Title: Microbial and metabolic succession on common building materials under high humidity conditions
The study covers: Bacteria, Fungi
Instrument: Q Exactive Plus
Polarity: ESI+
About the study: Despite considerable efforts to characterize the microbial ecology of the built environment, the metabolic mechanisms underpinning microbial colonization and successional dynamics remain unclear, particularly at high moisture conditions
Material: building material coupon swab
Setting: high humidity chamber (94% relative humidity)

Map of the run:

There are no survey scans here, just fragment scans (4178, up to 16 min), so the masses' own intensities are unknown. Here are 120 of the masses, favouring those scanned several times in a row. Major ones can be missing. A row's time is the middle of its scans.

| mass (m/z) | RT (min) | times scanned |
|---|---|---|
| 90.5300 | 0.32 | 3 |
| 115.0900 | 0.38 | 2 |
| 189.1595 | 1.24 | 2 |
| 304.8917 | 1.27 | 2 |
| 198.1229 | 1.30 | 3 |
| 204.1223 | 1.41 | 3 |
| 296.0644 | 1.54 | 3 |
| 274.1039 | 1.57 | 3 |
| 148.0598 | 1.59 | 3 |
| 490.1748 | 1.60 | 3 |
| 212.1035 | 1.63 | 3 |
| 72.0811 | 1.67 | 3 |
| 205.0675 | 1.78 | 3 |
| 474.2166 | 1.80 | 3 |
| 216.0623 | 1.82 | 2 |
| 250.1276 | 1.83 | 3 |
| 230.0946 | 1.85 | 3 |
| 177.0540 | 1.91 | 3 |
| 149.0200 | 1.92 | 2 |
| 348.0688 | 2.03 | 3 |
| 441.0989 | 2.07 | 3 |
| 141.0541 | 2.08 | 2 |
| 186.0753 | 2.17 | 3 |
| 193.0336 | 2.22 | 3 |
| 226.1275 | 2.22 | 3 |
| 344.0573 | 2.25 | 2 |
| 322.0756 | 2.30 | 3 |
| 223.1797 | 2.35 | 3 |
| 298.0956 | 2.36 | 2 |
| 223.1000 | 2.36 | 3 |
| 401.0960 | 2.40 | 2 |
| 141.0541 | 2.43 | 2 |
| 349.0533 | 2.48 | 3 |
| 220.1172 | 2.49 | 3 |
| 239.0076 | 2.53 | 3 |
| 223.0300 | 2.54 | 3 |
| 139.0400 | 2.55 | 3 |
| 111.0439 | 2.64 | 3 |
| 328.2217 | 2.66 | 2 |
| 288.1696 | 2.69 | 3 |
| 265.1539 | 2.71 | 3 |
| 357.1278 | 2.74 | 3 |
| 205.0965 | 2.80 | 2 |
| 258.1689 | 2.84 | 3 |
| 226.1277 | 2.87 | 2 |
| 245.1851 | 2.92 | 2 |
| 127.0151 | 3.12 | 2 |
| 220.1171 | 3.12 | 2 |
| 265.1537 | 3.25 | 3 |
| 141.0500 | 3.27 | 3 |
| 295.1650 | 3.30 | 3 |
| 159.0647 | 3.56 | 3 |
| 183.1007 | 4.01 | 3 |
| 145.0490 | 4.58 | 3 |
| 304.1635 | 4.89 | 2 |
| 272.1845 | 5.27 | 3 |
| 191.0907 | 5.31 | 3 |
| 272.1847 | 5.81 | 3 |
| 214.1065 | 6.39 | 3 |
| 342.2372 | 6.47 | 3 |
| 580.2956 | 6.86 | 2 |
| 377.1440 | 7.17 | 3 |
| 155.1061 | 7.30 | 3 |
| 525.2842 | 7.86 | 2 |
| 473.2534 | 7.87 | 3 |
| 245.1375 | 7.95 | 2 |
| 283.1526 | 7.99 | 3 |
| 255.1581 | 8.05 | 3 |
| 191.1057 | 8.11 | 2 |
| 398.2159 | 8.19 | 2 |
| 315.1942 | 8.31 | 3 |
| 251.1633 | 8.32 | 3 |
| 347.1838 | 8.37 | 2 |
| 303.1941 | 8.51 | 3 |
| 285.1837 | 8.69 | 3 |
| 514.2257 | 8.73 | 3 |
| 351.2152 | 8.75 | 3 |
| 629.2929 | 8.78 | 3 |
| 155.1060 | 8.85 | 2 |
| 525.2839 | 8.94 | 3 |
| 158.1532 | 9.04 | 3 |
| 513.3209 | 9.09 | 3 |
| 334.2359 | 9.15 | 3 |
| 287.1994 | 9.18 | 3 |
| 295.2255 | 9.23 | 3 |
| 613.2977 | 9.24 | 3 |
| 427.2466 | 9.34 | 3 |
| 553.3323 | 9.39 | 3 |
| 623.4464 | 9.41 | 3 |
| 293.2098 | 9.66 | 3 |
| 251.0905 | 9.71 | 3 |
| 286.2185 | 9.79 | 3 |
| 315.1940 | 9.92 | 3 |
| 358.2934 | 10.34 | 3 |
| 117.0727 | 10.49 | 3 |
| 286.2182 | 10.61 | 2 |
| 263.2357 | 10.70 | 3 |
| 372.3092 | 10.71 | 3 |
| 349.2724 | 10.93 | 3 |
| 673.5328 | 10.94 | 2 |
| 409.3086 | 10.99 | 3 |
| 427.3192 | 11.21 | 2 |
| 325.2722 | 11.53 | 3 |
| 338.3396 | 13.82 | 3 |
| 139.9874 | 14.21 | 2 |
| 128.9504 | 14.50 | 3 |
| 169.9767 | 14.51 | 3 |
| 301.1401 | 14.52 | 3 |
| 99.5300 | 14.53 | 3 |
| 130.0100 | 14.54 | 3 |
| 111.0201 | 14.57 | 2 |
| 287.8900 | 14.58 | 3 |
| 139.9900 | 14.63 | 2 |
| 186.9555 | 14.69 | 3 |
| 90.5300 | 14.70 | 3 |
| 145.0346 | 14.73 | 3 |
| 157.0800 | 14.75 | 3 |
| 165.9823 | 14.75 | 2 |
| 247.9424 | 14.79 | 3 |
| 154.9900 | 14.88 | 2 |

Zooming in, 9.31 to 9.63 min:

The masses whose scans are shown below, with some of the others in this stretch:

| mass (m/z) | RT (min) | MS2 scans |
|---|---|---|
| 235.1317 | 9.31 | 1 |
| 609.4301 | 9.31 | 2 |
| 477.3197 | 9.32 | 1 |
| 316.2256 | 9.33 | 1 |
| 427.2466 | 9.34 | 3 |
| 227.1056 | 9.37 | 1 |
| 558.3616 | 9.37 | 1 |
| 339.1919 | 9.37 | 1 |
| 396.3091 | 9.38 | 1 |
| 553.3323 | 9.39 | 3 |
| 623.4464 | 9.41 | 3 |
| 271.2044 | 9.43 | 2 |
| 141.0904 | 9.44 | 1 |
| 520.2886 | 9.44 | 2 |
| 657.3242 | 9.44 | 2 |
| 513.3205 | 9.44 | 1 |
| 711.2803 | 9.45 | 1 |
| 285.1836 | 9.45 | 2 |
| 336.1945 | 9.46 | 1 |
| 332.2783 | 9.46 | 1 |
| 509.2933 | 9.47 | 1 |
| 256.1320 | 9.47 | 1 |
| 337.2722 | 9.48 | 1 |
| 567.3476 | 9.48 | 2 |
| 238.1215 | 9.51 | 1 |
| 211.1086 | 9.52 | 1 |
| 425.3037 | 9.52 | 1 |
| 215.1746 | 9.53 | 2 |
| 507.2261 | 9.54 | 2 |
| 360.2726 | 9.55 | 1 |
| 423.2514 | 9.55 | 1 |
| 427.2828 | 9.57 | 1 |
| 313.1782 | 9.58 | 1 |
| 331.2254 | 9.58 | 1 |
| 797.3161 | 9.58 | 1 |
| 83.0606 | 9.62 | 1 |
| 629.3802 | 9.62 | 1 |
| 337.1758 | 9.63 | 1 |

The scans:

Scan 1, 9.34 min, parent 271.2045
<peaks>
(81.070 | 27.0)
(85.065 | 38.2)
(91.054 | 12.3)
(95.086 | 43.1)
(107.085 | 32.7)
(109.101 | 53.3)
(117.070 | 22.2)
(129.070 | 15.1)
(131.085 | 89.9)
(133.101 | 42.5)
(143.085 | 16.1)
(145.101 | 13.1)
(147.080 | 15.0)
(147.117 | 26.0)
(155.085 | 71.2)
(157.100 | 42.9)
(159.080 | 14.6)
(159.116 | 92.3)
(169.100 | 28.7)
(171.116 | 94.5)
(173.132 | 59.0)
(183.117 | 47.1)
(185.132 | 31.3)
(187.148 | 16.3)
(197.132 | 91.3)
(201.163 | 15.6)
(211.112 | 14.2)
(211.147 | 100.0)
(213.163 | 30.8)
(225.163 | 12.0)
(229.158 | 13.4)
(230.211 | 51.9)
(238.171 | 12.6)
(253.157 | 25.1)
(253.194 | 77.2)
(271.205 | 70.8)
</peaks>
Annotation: Ion formula C19H27O+; adduct and structure open.
Annotated peaks: m/z 271.205 C19H27O+ precursor; m/z 253.194 C19H25+ (H2O lost); m/z 238.171 C18H22+•; m/z 229.158 C16H21O+ (C3H6 lost); m/z 225.163 C17H21+ (C2H6O lost); m/z 213.163 C16H21+ (C3H6O lost); m/z 211.147 C16H19+ (C3H8O lost); m/z 201.163 C15H21+ (C4H6O lost); m/z 197.132 C15H17+ (C4H10O lost); m/z 187.148 C14H19+ (C5H8O lost); m/z 185.132 C14H17+ (C5H10O lost); m/z 183.117 C14H15+ (C5H12O lost); m/z 173.132 C13H17+ (C6H10O lost); m/z 171.116 C13H15+; m/z 169.100 C13H13+; m/z 159.116 C12H15+; m/z 159.080 C11H11O+; m/z 157.100 C12H13+; m/z 155.085 C12H11+; m/z 147.117 C11H15+; m/z 147.080 C10H11O+; m/z 145.101 C11H13+; m/z 143.085 C11H11+; m/z 133.101 C10H13+; m/z 131.085 C10H11+; m/z 129.070 C10H9+; m/z 117.070 C9H9+; m/z 109.101 C8H13+; m/z 107.085 C8H11+; m/z 95.086 C7H11+; m/z 91.054 C7H7+; m/z 85.065 C5H9O+; m/z 81.070 C6H9+

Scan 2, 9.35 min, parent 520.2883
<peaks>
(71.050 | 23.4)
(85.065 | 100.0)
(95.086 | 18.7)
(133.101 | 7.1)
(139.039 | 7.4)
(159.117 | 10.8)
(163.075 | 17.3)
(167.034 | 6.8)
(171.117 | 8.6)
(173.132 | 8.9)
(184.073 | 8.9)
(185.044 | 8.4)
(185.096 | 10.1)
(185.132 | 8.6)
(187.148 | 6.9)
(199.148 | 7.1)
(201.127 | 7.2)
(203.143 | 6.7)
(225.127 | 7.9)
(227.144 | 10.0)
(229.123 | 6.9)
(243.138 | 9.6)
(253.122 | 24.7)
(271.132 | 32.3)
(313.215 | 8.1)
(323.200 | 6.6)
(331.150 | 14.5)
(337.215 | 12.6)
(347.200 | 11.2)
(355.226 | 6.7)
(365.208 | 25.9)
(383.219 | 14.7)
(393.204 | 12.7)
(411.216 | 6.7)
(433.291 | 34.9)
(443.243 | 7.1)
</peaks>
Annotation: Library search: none. Formula: undetermined. Small ions: 173.132 C13H17+, 171.117 C13H15+, 159.117 C12H15+, 139.039 C7H7O3+, 133.101 C10H13+, 95.086 C7H11+, 85.065 C5H9O+, 71.050 C4H7O+.

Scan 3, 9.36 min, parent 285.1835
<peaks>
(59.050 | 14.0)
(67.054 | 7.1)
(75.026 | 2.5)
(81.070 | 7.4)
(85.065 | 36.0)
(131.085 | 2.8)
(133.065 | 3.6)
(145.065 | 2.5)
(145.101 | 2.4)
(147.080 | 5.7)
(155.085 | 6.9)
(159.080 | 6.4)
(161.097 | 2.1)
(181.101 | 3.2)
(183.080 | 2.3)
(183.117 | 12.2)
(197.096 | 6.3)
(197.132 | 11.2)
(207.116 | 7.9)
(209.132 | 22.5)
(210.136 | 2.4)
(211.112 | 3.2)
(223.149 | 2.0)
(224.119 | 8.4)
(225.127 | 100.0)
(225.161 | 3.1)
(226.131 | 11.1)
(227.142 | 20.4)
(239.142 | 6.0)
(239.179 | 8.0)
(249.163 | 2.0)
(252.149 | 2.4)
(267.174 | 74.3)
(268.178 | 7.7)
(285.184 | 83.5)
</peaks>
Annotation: Ion formula C19H25O2+; adduct and structure open.
Annotated peaks: m/z 285.184 C19H25O2+ precursor; m/z 267.174 C19H23O+ (H2O lost); m/z 239.179 C18H23+ (CH2O2 lost); m/z 239.142 C17H19O+ (C2H6O lost); m/z 227.142 C16H19O+ (C3H6O lost); m/z 225.127 C16H17O+ (C3H8O lost); m/z 209.132 C16H17+ (C3H8O2 lost); m/z 207.116 C16H15+; m/z 197.132 C15H17+ (C4H8O2 lost); m/z 197.096 C14H13O+ (C5H12O lost); m/z 183.117 C14H15+; m/z 159.080 C11H11O+; m/z 155.085 C12H11+; m/z 147.080 C10H11O+; m/z 85.065 C5H9O+; m/z 81.070 C6H9+; m/z 67.054 C5H7+; m/z 59.050 C3H7O+

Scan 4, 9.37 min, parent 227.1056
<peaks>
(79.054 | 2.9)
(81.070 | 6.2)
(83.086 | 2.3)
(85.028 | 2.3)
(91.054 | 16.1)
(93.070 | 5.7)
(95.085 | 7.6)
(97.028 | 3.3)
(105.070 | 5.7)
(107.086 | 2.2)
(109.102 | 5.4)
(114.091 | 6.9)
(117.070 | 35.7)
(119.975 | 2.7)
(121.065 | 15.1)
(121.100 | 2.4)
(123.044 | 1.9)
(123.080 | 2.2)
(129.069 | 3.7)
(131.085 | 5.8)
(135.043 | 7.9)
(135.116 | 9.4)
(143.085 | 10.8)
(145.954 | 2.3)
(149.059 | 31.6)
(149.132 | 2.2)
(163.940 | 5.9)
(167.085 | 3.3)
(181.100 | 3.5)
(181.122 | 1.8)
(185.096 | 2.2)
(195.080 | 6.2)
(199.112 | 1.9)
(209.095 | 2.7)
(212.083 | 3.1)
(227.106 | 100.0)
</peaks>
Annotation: Ion formula C15H15O2+; adduct and structure open.
Annotated peaks: m/z 227.106 C15H15O2+ precursor; m/z 209.095 C15H13O+ (H2O lost); m/z 199.112 C14H15O+ (CO lost); m/z 195.080 C14H11O+ (CH4O lost); m/z 185.096 C13H13O+ (C2H2O lost); m/z 181.100 C14H13+ (CH2O2 lost); m/z 167.085 C13H11+ (C2H4O2 lost); m/z 149.059 C9H9O2+ (C6H6 lost); m/z 143.085 C11H11+ (C4H4O2 lost); m/z 135.043 C8H7O2+ (C7H8 lost); m/z 131.085 C10H11+ (C5H4O2 lost); m/z 129.069 C10H9+ (C5H6O2 lost); m/z 123.080 C8H11O+; m/z 123.044 C7H7O2+; m/z 121.065 C8H9O+; m/z 117.070 C9H9+; m/z 107.086 C8H11+; m/z 105.070 C8H9+; m/z 97.028 C5H5O2+; m/z 95.085 C7H11+; m/z 93.070 C7H9+; m/z 91.054 C7H7+; m/z 85.028 C4H5O2+; m/z 81.070 C6H9+; m/z 79.054 C6H7+

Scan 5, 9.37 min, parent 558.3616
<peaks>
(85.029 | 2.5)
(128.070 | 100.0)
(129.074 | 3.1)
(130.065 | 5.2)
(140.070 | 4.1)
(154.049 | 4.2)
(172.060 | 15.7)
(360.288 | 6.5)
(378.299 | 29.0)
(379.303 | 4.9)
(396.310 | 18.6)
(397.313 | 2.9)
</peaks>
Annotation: Ion C29H52NO9+, likely [M+H]+ of C29H51NO9; structure open. Likely class: Fatty Acyls.
Annotated peaks: m/z 396.310 C23H42NO4+; m/z 378.299 C23H40NO3+; m/z 360.288 C23H38NO2+; m/z 172.060 C7H10NO4+; m/z 154.049 C7H8NO3+; m/z 140.070 C7H10NO2+; m/z 130.065 C9H8N+; m/z 128.070 C6H10NO2+

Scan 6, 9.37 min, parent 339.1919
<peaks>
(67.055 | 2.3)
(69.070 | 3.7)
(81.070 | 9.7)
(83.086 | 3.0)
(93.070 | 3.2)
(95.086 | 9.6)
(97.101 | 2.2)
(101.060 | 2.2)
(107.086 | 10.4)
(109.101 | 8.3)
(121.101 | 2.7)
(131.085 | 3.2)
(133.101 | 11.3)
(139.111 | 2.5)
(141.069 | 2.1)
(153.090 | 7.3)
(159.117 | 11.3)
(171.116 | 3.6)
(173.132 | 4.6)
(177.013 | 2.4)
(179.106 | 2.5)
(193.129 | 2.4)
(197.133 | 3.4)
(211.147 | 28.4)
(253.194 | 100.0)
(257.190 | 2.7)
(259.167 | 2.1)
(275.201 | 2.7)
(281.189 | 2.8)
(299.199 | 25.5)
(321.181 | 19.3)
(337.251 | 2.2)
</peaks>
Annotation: Tentative composition C20H28NaO3+.
Ranked candidates for C20H28O3 [M+Na]+: CC(C)c1ccc2c(c1)C(O)CC1C(C)(C(=O)O)CCCC21C, p=0.11; none of these, p=0.89
Annotated peaks: m/z 321.181 C20H26NaO2+ (H2O lost); m/z 253.194 C19H25+ (CH3NaO3 lost); m/z 173.132 C13H17+; m/z 159.117 C12H15+; m/z 153.090 C9H13O2+; m/z 133.101 C10H13+; m/z 109.101 C8H13+; m/z 107.086 C8H11+; m/z 95.086 C7H11+; m/z 81.070 C6H9+

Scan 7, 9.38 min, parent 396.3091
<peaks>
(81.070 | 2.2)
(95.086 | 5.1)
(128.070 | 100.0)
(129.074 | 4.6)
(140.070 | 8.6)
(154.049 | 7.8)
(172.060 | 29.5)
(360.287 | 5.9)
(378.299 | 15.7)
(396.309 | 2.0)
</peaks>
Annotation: Ion formula C23H42NO4+; adduct and structure open.
Annotated peaks: m/z 396.309 C23H42NO4+ precursor; m/z 378.299 C23H40NO3+ (H2O lost); m/z 172.060 C7H10NO4+; m/z 154.049 C7H8NO3+; m/z 140.070 C7H10NO2+; m/z 128.070 C6H10NO2+; m/z 95.086 C7H11+

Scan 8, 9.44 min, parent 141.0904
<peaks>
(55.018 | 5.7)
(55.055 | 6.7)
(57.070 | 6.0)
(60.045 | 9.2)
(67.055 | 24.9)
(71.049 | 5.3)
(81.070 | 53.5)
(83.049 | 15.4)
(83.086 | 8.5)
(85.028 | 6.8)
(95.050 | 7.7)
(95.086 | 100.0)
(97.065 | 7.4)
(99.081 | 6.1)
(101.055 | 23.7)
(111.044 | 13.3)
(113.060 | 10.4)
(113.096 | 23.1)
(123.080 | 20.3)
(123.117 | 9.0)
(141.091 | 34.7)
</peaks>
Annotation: Ion formula C8H13O2+; adduct and structure open.
Annotated peaks: m/z 141.091 C8H13O2+ precursor; m/z 123.080 C8H11O+ (H2O lost); m/z 113.096 C7H13O+ (CO lost); m/z 113.060 C6H9O2+ (C2H4 lost); m/z 111.044 C6H7O2+ (C2H6 lost); m/z 99.081 C6H11O+ (C2H2O lost); m/z 97.065 C6H9O+ (C2H4O lost); m/z 95.086 C7H11+ (CH2O2 lost); m/z 95.050 C6H7O+ (C2H6O lost); m/z 85.028 C4H5O2+ (C4H8 lost); m/z 83.086 C6H11+ (C2H2O2 lost); m/z 83.049 C5H7O+ (C3H6O lost); m/z 81.070 C6H9+ (C2H4O2 lost); m/z 71.049 C4H7O+ (C4H6O lost); m/z 67.055 C5H7+ (C3H6O2 lost); m/z 57.070 C4H9+ (C4H4O2 lost); m/z 55.055 C4H7+ (C4H6O2 lost); m/z 55.018 C3H3O+ (C5H10O lost)

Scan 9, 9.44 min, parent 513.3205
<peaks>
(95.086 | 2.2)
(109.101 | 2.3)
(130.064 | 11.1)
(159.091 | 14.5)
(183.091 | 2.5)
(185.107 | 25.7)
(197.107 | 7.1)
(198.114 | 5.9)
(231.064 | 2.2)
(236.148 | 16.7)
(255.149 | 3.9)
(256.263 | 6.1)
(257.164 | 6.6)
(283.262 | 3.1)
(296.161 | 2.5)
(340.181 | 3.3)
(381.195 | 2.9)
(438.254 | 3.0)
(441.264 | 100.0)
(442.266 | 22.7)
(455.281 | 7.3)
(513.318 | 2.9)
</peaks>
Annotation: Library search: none. Formula: undetermined. Small ions: 159.091 C10H11N2+, 130.064 C9H8N+.

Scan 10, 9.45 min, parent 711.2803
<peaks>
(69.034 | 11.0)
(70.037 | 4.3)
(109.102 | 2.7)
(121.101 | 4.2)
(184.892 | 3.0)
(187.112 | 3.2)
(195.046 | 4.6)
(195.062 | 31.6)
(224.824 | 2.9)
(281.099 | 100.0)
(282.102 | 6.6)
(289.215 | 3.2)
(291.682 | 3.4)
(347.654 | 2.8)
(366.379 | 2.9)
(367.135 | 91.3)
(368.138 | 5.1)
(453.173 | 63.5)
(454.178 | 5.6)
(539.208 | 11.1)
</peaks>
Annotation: Ion formula C32H48NaO16+; adduct and structure open.
Annotated peaks: m/z 539.208 C24H36NaO12+; m/z 453.173 C20H30NaO10+; m/z 367.135 C16H24NaO8+; m/z 281.099 C12H18NaO6+; m/z 195.062 C8H12NaO4+; m/z 121.101 C9H13+; m/z 69.034 C4H5O+

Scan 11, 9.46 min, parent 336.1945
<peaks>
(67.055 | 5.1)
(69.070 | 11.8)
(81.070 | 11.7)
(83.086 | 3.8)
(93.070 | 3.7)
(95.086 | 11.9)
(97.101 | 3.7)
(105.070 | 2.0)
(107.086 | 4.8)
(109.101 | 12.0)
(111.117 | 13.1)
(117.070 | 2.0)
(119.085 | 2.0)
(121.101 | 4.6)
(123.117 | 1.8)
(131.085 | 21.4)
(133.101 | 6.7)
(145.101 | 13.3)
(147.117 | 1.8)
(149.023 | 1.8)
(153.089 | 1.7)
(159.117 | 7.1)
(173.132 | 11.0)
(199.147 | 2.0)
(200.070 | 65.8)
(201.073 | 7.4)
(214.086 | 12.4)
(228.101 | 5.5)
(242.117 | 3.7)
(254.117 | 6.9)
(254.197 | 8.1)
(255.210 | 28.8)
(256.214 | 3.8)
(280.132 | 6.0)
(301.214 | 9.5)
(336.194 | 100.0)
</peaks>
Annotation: Tentative composition C22H26NO2+.
Ranked candidates for C22H25NO2 [M+H]+: CC=CC1Oc2c(-c3ccccc3)c[nH]c(=O)c2C2C(C)CCCC12, p=0.15; none of these, p=0.85
Annotated peaks: m/z 336.194 C22H26NO2+ precursor; m/z 280.132 C18H18NO2+ (C4H8 lost); m/z 254.117 C16H16NO2+ (C6H10 lost); m/z 242.117 C15H16NO2+ (C7H10 lost); m/z 228.101 C14H14NO2+; m/z 214.086 C13H12NO2+; m/z 200.070 C12H10NO2+; m/z 173.132 C13H17+; m/z 159.117 C12H15+; m/z 145.101 C11H13+; m/z 133.101 C10H13+; m/z 131.085 C10H11+; m/z 121.101 C9H13+; m/z 111.117 C8H15+; m/z 109.101 C8H13+; m/z 107.086 C8H11+; m/z 97.101 C7H13+; m/z 95.086 C7H11+; m/z 93.070 C7H9+; m/z 83.086 C6H11+; m/z 81.070 C6H9+; m/z 69.070 C5H9+; m/z 67.055 C5H7+

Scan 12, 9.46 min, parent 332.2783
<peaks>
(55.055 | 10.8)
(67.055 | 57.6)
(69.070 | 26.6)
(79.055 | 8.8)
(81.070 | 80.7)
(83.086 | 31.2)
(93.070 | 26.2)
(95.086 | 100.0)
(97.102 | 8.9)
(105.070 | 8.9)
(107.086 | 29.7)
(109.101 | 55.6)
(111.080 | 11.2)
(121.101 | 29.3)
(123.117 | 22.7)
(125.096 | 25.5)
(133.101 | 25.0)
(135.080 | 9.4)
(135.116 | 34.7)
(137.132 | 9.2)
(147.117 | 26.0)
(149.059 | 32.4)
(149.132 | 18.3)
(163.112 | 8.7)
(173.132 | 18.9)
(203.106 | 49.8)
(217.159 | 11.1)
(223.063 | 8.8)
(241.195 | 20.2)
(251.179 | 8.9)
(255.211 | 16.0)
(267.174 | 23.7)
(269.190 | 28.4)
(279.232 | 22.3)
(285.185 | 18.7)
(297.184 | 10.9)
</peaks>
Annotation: Ion C18H38NO4+, likely [M+NH4]+ of C18H34O4; structure open.
Annotated peaks: m/z 279.232 C18H31O2+ (2 H2O + NH3 lost); m/z 173.132 C13H17+; m/z 163.112 C11H15O+; m/z 149.132 C11H17+; m/z 147.117 C11H15+; m/z 137.132 C10H17+; m/z 135.116 C10H15+; m/z 135.080 C9H11O+; m/z 133.101 C10H13+; m/z 125.096 C8H13O+; m/z 123.117 C9H15+; m/z 121.101 C9H13+; m/z 111.080 C7H11O+; m/z 109.101 C8H13+; m/z 107.086 C8H11+; m/z 105.070 C8H9+; m/z 97.102 C7H13+; m/z 95.086 C7H11+; m/z 93.070 C7H9+; m/z 83.086 C6H11+; m/z 81.070 C6H9+; m/z 79.055 C6H7+; m/z 69.070 C5H9+; m/z 67.055 C5H7+; m/z 55.055 C4H7+

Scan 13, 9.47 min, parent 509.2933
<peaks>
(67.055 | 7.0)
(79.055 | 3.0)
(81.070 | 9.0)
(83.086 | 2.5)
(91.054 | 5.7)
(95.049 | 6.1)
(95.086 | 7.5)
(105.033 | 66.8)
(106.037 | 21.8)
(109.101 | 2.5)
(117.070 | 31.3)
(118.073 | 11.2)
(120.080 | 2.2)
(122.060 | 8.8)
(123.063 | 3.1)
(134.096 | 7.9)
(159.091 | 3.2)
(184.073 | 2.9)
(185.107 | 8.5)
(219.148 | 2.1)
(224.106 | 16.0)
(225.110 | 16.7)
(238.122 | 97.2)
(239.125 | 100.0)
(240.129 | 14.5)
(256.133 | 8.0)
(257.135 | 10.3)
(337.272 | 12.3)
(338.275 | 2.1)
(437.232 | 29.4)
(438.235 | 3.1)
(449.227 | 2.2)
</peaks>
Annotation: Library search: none. Formula: undetermined. Small ions: 134.096 C9H12N+, 122.060 C7H8NO+, 117.070 C9H9+, 95.086 C7H11+, 95.049 C6H7O+, 91.054 C7H7+, 81.070 C6H9+, 67.055 C5H7+.

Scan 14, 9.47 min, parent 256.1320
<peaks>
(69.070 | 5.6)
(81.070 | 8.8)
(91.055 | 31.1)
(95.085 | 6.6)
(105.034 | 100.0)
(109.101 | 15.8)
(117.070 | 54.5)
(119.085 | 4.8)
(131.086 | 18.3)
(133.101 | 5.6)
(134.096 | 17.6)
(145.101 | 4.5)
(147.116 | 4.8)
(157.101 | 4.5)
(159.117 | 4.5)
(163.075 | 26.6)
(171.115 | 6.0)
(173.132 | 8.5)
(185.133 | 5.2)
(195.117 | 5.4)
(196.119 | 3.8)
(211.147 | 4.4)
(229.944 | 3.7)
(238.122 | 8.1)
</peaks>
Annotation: Ion C16H18NO2+, likely [M+H]+ of C16H17NO2; structure open. Likely class: Benzene and substituted derivatives.
Annotated peaks: m/z 238.122 C16H16NO+ (H2O lost); m/z 195.117 C15H15+ (CH3NO2 lost); m/z 185.133 C14H17+ (C2HNO2 lost); m/z 173.132 C13H17+ (C3HNO2 lost); m/z 163.075 C10H11O2+ (C6H7N lost); m/z 159.117 C12H15+ (C4H3NO2 lost); m/z 157.101 C12H13+ (C4H5NO2 lost); m/z 147.116 C11H15+; m/z 145.101 C11H13+; m/z 134.096 C9H12N+; m/z 133.101 C10H13+; m/z 131.086 C10H11+; m/z 119.085 C9H11+; m/z 117.070 C9H9+; m/z 109.101 C8H13+; m/z 105.034 C7H5O+; m/z 95.085 C7H11+; m/z 91.055 C7H7+; m/z 81.070 C6H9+; m/z 69.070 C5H9+

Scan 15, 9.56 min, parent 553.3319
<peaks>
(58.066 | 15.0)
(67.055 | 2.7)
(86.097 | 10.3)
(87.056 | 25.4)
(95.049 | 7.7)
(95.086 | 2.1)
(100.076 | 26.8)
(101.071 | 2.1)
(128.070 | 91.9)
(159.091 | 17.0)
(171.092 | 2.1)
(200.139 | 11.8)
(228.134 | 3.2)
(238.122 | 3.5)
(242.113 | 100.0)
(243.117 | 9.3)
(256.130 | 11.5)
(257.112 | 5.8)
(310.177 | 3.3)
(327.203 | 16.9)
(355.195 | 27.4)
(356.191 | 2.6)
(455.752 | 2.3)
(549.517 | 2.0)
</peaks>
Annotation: Tentative composition C26H45N6O7+.
Annotated peaks: m/z 327.203 C15H27N4O4+; m/z 257.112 C11H17N2O5+; m/z 256.130 C11H18N3O4+; m/z 242.113 C10H16N3O4+; m/z 200.139 C9H18N3O2+; m/z 159.091 C10H11N2+; m/z 128.070 C6H10NO2+; m/z 100.076 C5H10NO+; m/z 95.049 C6H7O+; m/z 87.056 C3H7N2O+; m/z 86.097 C5H12N+; m/z 58.066 C3H8N+

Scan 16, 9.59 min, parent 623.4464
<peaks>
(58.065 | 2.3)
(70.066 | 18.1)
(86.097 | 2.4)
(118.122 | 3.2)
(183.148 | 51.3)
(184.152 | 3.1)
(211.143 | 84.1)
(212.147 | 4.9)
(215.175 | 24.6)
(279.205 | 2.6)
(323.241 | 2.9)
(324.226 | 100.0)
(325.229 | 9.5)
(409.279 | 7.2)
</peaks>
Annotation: [M+H]+ of C32H58N6O6; a weak lead is CCC(C)C(NC(=O)C1CCCN1)C(=O)NC(CC(C)C)C(=O)NC(C)(C)C(=O)N1CCCC1C(=O)NC(CO)CC(C)C or something close to it. Likely class: Polypeptides.
Ranked candidates for C32H58N6O6 [M+H]+: CCC(C)C(NC(=O)C1CCCN1)C(=O)NC(CC(C)C)C(=O)NC(C)(C)C(=O)N1CCCC1C(=O)NC(CO)CC(C)C, p=0.17; CC(C)CC(CO)NC(=O)C1CCCN1C(=O)C(C)(C)NC(=O)C(CC(C)C)NC(=O)C1CCCN1C(=O)C(N)CC(C)C (in silico), p=0.03; none of these, p=0.80
Annotated peaks: m/z 409.279 C21H37N4O4+; m/z 215.175 C11H23N2O2+; m/z 211.143 C11H19N2O2+; m/z 183.148 C10H19N2O+; m/z 70.066 C4H8N+

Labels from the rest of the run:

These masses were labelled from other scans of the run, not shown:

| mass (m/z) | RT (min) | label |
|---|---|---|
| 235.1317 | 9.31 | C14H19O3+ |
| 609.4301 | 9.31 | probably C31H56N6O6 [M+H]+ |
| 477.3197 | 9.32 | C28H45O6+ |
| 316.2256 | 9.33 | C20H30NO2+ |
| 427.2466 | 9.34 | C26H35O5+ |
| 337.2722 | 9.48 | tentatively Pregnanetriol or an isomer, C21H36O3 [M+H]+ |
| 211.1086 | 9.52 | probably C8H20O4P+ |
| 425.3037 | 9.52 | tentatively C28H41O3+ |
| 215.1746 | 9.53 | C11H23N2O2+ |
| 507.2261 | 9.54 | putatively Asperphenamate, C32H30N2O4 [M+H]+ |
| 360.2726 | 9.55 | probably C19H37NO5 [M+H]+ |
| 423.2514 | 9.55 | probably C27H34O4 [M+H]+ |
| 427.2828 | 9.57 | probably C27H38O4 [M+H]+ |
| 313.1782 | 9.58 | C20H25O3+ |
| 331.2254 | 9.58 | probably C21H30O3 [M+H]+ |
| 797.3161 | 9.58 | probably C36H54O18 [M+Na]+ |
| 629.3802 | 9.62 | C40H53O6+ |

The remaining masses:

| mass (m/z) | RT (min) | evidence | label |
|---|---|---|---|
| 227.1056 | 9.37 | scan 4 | C15H15O2+ |
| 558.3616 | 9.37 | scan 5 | probably C29H51NO9 [M+H]+ |
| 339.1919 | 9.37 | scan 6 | tentatively C20H28NaO3+ |
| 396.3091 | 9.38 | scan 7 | C23H42NO4+ |
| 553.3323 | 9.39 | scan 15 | tentatively C26H45N6O7+ |
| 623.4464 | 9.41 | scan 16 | tentatively CCC(C)C(NC(=O)C1CCCN1)C(=O)NC(CC(C)C)C(=O)NC(C)(C)C(=O)N1CCCC1C(=O)NC(CO)CC(C)C or an isomer, C32H58N6O6 [M+H]+ |
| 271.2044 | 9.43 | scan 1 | C19H27O+ |
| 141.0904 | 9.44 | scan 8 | C8H13O2+ |
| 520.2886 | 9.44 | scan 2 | unassigned |
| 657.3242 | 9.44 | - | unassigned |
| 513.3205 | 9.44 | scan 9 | unassigned |
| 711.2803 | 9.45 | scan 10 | C32H48NaO16+ |
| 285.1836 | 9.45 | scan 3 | C19H25O2+ |
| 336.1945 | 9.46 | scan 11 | tentatively C22H26NO2+ |
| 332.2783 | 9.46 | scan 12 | probably C18H34O4 [M+NH4]+ |
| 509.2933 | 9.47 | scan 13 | unassigned |
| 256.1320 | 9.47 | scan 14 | probably C16H17NO2 [M+H]+ |
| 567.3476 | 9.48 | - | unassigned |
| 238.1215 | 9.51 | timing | probably [M+H-H2O]+ of the molecule that gives 256.1320 (C16H17NO2) |
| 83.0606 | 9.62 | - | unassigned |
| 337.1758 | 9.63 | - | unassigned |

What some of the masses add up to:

- At 9.47 min, 2 masses probably come from one molecule, C16H17NO2: 256.1320 [M+H]+ and 238.1215 [M+H-H2O]+.